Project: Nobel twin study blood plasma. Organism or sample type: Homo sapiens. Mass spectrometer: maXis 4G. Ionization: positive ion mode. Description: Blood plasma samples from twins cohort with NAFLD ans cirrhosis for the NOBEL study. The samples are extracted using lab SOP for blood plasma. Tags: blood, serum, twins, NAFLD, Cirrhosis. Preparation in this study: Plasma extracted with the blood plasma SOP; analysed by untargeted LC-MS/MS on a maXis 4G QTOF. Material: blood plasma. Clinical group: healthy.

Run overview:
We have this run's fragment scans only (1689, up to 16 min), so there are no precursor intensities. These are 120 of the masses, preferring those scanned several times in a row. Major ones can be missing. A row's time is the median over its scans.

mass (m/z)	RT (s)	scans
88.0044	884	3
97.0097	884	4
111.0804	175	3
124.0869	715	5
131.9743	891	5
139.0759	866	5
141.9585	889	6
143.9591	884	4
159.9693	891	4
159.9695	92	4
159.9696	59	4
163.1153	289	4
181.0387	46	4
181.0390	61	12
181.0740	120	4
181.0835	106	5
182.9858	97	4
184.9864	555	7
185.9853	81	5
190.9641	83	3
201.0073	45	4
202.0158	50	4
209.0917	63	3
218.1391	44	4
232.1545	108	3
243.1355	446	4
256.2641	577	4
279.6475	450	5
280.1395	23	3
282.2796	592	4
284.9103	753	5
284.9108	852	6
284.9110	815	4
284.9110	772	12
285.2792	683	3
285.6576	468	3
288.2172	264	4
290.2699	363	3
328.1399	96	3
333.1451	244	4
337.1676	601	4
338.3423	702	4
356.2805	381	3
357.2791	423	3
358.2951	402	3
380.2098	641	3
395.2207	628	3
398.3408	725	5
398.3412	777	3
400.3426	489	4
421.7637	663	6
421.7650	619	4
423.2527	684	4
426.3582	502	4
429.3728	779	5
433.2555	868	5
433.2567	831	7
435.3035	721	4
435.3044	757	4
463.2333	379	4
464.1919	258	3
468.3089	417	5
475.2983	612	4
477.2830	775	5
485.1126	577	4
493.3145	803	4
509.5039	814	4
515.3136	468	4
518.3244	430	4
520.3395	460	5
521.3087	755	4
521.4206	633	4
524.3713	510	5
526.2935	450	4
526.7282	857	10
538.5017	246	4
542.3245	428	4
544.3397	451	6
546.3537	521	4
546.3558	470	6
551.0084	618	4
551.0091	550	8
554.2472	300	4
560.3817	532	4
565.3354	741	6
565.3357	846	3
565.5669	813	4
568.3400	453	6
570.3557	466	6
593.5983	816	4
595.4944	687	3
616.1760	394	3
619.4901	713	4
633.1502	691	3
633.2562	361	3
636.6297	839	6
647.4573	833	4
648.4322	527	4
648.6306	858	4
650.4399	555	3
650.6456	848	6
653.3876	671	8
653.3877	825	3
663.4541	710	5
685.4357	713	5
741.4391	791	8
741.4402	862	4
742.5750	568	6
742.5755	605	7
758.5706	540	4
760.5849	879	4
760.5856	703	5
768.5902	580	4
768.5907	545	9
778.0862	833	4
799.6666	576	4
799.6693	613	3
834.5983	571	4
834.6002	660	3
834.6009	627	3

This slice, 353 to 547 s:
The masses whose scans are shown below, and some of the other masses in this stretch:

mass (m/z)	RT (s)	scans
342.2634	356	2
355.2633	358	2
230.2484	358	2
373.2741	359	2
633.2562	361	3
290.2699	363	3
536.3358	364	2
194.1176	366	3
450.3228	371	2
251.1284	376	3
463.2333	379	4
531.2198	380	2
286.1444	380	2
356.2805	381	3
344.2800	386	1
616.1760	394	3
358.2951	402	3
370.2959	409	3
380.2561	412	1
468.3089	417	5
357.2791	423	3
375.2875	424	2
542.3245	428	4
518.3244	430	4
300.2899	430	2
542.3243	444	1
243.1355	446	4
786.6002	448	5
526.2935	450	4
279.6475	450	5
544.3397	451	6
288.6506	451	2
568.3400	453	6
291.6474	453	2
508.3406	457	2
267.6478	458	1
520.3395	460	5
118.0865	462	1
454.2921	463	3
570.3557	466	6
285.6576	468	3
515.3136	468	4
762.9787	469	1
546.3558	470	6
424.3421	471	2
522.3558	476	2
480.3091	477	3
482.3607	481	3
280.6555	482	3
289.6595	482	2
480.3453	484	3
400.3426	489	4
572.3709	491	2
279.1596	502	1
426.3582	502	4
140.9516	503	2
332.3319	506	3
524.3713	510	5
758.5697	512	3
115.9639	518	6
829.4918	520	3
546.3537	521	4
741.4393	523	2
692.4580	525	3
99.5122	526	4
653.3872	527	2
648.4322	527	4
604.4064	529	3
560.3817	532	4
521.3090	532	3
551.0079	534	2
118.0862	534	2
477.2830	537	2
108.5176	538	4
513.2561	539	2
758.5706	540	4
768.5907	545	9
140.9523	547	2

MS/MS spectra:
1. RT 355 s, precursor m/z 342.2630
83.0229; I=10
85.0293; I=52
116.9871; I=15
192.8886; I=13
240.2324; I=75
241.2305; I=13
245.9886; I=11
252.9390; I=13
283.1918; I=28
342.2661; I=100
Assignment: Composition C19H36NO4+; not identified further. A better scan would help confirm this. Confidence 0.90.
Peaks:
- 342.2661 = precursor
- 283.1918 = C16H27O4+ (C3H9N lost)
- 240.2324 = C15H30NO+
- 85.0293 = C4H5O2+

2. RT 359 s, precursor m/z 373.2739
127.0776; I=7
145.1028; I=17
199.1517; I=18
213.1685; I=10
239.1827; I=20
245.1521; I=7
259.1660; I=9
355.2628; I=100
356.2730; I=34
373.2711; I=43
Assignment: Composition C24H37O3+; not identified further. Confidence 1.00.
Peaks:
- 373.2711 = precursor
- 356.2730 = C24H36O2+•
- 355.2628 = C24H35O2+ (H2O lost)
- 245.1521 = C16H21O2+

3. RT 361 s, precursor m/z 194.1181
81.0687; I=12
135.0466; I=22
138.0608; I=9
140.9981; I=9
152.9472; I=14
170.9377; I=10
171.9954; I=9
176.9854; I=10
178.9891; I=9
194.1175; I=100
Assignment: Ion formula probably C11H16NO2+.

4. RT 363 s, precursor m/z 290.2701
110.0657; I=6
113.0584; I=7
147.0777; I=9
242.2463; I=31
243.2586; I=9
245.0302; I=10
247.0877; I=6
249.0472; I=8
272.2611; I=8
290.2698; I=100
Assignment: Ion formula probably C16H36NO3+. A better scan would help confirm this.

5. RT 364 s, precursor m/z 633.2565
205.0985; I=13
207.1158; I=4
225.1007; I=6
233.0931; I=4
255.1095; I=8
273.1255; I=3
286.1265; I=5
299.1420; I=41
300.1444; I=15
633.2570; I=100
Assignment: Ion formula probably C33H37N4O9+. The call may need more than this one scan. Confidence 0.59.
Peaks:
- 633.2570 = precursor
- 299.1420 = C22H19O+
- 255.1095 = C10H15N4O4+
- 233.0931 = C12H13N2O3+
- 225.1007 = C14H13N2O+
- 207.1158 = C16H15+

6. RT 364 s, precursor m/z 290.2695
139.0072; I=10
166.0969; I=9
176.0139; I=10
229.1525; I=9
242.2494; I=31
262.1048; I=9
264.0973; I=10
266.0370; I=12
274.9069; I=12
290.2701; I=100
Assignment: Ion formula probably C16H36NO3+.

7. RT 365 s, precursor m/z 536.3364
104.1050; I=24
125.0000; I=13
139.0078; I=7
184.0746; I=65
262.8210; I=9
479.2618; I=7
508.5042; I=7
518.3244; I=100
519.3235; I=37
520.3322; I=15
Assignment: Likely formula C26H50NO8P ([M+H]+, ion C26H51NO8P+). A better scan would help confirm this. Confidence 0.83.
Peaks:
- 518.3244 = C26H49NO7P+ (H2O lost)
- 125.0000 = C2H6O4P+

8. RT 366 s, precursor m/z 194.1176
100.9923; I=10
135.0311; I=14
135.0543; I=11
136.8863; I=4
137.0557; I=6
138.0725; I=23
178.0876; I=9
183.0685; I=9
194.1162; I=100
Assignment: Ion formula probably C11H16NO2+.

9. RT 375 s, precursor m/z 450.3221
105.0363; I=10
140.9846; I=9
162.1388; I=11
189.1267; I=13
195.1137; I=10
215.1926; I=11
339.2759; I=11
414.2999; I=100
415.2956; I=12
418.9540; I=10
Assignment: Likely formula C26H43NO5 ([M+H]+, ion C26H44NO5+). Confidence 0.90. Class: Steroids and steroid derivatives.
Peaks:
- 414.2999 = C26H40NO3+ (2 H2O lost)
- 189.1267 = C13H17O+

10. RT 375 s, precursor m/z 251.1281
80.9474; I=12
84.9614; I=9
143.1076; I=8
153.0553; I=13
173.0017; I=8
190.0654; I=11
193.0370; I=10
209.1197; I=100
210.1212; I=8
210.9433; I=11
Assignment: Ion formula probably C14H19O4+. Much of the strong signal is not assigned to this ion.

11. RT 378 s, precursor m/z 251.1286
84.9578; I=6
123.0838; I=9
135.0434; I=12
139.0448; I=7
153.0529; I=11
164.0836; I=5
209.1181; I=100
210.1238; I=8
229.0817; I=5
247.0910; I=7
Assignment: Likely formula C14H18O4 ([M+H]+, ion C14H19O4+). A better scan would help confirm this. Confidence 0.90.
Peaks:
- 209.1181 = C12H17O3+ (C2H2O lost)
- 135.0434 = C8H7O2+

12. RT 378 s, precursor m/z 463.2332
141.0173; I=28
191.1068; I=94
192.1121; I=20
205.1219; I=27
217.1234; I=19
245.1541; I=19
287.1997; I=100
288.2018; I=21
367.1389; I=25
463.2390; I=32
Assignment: Ion formula probably C25H35O8+. Confidence 0.60.
Peaks:
- 367.1389 = C18H23O8+ (C7H12 lost)
- 287.1997 = C19H27O2+
- 245.1541 = C16H21O2+
- 217.1234 = C14H17O2+
- 205.1219 = C13H17O2+
- 191.1068 = C12H15O2+
- 141.0173 = C6H5O4+

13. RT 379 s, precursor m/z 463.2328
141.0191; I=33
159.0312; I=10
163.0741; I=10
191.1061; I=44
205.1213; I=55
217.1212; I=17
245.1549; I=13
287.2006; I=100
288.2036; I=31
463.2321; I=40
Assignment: Composition C25H35O8+; not identified further. Confidence 0.98.
Peaks:
- 463.2321 = precursor
- 287.2006 = C19H27O2+
- 245.1549 = C16H21O2+
- 217.1212 = C14H17O2+
- 205.1213 = C13H17O2+
- 191.1061 = C12H15O2+
- 141.0191 = C6H5O4+

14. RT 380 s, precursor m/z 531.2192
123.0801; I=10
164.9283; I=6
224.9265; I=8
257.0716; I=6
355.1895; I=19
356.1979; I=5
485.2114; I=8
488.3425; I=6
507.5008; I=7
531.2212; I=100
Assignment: Ion formula probably C26H36NaO10+.

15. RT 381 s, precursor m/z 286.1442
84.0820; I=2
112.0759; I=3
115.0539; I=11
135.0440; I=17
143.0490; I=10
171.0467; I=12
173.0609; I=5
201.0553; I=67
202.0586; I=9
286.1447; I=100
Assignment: [M+H]+ of Piperine (C17H19NO3); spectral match. O=C(C=CC=Cc1ccc2c(c1)OCO2)N1CCCCC1.
Peaks:
- 286.1447 = precursor
- 201.0553 = C12H9O3+ (C5H11N lost)
- 143.0490 = C10H7O+
- 135.0440 = C8H7O2+
- 115.0539 = C9H7+
- 112.0759 = C6H10NO+

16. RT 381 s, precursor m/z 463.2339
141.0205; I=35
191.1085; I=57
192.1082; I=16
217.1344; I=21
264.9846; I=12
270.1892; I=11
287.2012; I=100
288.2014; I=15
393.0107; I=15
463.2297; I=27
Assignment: Ion formula probably C25H35O8+. A better scan would help confirm this.

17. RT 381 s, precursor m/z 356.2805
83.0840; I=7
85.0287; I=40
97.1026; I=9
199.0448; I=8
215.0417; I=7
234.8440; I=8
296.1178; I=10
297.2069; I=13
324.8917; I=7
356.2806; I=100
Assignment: Ion formula probably C20H38NO4+.

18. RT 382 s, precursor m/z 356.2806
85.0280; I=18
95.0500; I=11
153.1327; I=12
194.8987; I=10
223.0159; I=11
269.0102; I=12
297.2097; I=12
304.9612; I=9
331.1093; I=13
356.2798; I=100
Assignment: Ion formula probably C20H38NO4+.

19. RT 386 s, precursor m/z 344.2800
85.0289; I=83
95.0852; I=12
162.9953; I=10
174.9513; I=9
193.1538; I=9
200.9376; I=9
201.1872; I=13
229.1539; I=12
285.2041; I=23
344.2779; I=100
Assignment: Composition C19H38NO4+; not identified further. Confidence 1.00. Class: Fatty Acyls.
Peaks:
- 344.2779 = precursor
- 285.2041 = C16H29O4+ (C3H9N lost)
- 95.0852 = C7H11+
- 85.0289 = C4H5O2+

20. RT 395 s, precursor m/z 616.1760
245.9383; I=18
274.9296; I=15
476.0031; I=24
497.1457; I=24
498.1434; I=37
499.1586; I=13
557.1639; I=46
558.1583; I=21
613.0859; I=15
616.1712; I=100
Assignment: No confident formula. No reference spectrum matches.

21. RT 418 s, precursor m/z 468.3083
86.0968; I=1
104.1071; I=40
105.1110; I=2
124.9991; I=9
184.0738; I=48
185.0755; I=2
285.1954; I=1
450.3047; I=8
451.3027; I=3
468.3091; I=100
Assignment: lysophosphatidylcholine; LPC 14:0; C22H46NO7P; [M+H]+.
Peaks:
- 468.3091 = precursor
- 184.0738 = C5H15NO4P+
- 124.9991 = C2H6O4P+
- 104.1071 = C5H14NO+

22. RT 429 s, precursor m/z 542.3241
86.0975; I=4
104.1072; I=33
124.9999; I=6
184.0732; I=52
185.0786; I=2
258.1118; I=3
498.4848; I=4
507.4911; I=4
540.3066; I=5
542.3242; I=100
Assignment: lysophosphatidylcholine; LPC 20:5; C28H48NO7P; [M+H]+. The chain is known only by its carbons and double bonds.
Peaks:
- 542.3242 = precursor
- 258.1118 = C15H16NO3+
- 184.0732 = C5H15NO4P+
- 124.9999 = C2H6O4P+
- 104.1072 = C5H14NO+
- 86.0975 = C5H12N+

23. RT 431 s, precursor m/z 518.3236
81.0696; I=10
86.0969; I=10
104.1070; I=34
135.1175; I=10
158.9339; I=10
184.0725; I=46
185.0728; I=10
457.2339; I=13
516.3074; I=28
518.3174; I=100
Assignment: [M+H]+ of LPC 18:3, C26H48NO7P (rule-based lipid annotation). The chain is known only by its carbons and double bonds.
Peaks:
- 184.0725 = C5H15NO4P+
- 135.1175 = C10H15+
- 104.1070 = C5H14NO+
- 86.0969 = C5H12N+
- 81.0696 = C6H9+

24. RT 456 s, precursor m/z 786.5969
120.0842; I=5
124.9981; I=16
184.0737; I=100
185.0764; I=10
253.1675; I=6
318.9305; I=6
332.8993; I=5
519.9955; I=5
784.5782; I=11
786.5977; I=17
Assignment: Fragments are those of a phosphatidylcholine. Mass fits PC 36:2, C44H84NO8P, as [M+H]+. Only the total of carbons and double bonds is known.
Peaks:
- 786.5977 = precursor
- 184.0737 = C5H15NO4P+

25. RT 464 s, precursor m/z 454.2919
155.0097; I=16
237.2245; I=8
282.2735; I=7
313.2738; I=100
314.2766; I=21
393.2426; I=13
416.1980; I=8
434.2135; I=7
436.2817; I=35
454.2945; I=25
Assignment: Fragments are those of a lysophosphatidylethanolamine. Mass fits LPE 16:0, C21H44NO7P, as [M+H]+.
Peaks:
- 454.2945 = precursor
- 436.2817 = C21H43NO6P+ (H2O lost)
- 313.2738 = C19H37O3+
- 155.0097 = C3H8O5P+

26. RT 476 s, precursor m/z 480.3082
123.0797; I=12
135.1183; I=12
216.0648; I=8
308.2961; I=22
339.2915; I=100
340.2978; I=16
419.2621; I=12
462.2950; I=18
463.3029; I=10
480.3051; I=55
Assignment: LPE 18:1, C23H46NO7P, [M+H]+; lysophosphatidylethanolamine by its class-specific fragments. The chain is known only by its carbons and double bonds.
Peaks:
- 480.3051 = precursor
- 462.2950 = C23H45NO6P+ (H2O lost)
- 339.2915 = C21H39O3+
- 308.2961 = C20H38NO+
- 123.0797 = C8H11O+

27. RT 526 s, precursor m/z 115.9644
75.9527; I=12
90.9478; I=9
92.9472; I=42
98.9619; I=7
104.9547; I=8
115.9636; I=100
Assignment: Reads as inorganic or metal-containing ion. A better scan would help confirm this. Confidence 0.74.

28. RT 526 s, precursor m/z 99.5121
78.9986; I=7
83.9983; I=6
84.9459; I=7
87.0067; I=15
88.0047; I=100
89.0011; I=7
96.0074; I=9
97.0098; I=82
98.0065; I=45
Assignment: No confident formula. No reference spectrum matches.

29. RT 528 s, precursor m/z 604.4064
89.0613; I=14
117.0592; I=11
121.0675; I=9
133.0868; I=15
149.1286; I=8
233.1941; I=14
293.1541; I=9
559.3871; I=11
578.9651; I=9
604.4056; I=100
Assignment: Ion formula probably C28H62NO10S+. The call may need more than this one scan.

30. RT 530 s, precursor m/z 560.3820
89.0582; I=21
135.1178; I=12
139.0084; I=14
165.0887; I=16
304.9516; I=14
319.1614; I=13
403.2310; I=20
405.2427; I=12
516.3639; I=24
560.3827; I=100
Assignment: Ion formula probably C29H54NO9+. The call may need more than this one scan.

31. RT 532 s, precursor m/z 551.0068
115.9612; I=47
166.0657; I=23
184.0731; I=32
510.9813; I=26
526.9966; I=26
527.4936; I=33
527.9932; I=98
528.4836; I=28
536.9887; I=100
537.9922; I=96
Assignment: No confident formula. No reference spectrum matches.

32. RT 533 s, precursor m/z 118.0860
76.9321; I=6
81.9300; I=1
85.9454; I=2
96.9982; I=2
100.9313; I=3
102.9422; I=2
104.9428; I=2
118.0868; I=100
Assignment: Ion formula probably C5H12NO2+.

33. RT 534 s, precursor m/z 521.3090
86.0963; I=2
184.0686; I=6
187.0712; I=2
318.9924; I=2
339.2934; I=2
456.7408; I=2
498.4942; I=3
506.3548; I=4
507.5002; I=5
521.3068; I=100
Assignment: No confident formula. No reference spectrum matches.

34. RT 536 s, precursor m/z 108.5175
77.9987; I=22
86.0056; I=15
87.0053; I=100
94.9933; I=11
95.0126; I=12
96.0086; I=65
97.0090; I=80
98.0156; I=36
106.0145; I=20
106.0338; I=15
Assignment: No confident formula. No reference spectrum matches.

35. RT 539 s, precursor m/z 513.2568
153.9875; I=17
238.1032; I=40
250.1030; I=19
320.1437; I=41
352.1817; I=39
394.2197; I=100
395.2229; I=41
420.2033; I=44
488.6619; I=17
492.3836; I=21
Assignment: No confident formula. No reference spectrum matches.

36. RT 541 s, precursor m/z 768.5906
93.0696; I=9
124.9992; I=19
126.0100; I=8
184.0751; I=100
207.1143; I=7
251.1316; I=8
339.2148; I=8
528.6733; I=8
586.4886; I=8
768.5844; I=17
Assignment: Likely formula C44H82NO7P ([M+H]+, ion C44H83NO7P+). Confidence 0.80.
Peaks:
- 768.5844 = precursor
- 207.1143 = C9H20O3P+
- 184.0751 = C12H10NO+
- 124.9992 = C2H6O4P+
- 93.0696 = C7H9+

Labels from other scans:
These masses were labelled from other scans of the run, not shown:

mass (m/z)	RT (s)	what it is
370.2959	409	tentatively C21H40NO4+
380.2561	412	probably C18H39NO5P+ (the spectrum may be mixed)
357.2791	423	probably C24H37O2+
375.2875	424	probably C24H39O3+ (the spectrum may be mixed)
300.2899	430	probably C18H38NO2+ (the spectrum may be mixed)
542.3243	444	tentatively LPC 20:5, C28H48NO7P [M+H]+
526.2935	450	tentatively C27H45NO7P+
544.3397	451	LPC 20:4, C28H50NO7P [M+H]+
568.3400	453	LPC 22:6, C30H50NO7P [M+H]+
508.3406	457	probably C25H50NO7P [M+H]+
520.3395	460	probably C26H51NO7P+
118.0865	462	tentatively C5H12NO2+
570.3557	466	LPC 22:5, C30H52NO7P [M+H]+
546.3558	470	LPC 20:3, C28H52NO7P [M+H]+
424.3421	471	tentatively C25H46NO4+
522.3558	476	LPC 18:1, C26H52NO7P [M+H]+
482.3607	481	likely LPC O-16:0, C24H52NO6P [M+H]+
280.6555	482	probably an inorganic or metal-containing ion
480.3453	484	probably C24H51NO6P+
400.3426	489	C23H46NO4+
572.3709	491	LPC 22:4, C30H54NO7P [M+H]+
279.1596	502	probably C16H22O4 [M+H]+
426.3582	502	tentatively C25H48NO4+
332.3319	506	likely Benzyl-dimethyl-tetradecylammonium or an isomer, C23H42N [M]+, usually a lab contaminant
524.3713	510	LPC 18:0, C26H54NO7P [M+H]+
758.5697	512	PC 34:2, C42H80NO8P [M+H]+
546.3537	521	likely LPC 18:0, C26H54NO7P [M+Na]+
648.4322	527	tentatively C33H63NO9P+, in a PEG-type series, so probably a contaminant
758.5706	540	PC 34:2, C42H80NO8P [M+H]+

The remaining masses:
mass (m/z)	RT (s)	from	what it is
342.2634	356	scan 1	probably C19H36NO4+
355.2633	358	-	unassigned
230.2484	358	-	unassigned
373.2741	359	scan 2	C24H37O3+
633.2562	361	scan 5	tentatively C33H37N4O9+
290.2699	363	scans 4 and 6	tentatively C16H36NO3+
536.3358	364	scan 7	probably C26H50NO8P [M+H]+
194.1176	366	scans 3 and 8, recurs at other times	tentatively C11H16NO2+ (perhaps background, or a peak's tail)
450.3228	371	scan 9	probably C26H43NO5 [M+H]+
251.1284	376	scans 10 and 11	probably C14H18O4 [M+H]+
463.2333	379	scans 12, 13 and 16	tentatively C25H35O8+
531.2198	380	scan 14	tentatively C26H36NaO10+
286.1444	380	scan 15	putatively Piperine, C17H19NO3 [M+H]+
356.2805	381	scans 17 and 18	tentatively C20H38NO4+
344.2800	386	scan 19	C19H38NO4+
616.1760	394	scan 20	unassigned
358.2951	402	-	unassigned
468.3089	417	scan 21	LPC 14:0, C22H46NO7P [M+H]+
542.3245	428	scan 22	LPC 20:5, C28H48NO7P [M+H]+
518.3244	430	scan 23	LPC 18:3, C26H48NO7P [M+H]+
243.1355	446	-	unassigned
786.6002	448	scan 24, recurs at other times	PC 36:2, C44H84NO8P [M+H]+ (perhaps background, or a peak's tail)
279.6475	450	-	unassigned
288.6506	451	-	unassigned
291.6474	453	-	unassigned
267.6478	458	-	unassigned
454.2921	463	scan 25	LPE 16:0, C21H44NO7P [M+H]+
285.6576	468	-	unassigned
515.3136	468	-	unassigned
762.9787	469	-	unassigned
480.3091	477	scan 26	LPE 18:1, C23H46NO7P [M+H]+
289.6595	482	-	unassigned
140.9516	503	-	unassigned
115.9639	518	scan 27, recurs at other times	probably an inorganic or metal-containing ion (perhaps background, or a peak's tail)
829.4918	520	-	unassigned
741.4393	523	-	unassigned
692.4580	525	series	probably an ethoxylated polymer, in a series 44.026 Da apart in neutral mass
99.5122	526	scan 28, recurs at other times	unassigned (perhaps background, or a peak's tail)
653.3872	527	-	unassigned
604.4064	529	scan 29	tentatively C28H62NO10S+, in a PEG-type series, so probably a contaminant
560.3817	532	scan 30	tentatively C29H54NO9+, in a PEG-type series, so probably a contaminant
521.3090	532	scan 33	unassigned
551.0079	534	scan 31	unassigned
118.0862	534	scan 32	tentatively C5H12NO2+
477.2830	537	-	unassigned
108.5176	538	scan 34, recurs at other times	unassigned (perhaps background, or a peak's tail)
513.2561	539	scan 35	unassigned
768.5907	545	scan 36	probably C44H82NO7P [M+H]+
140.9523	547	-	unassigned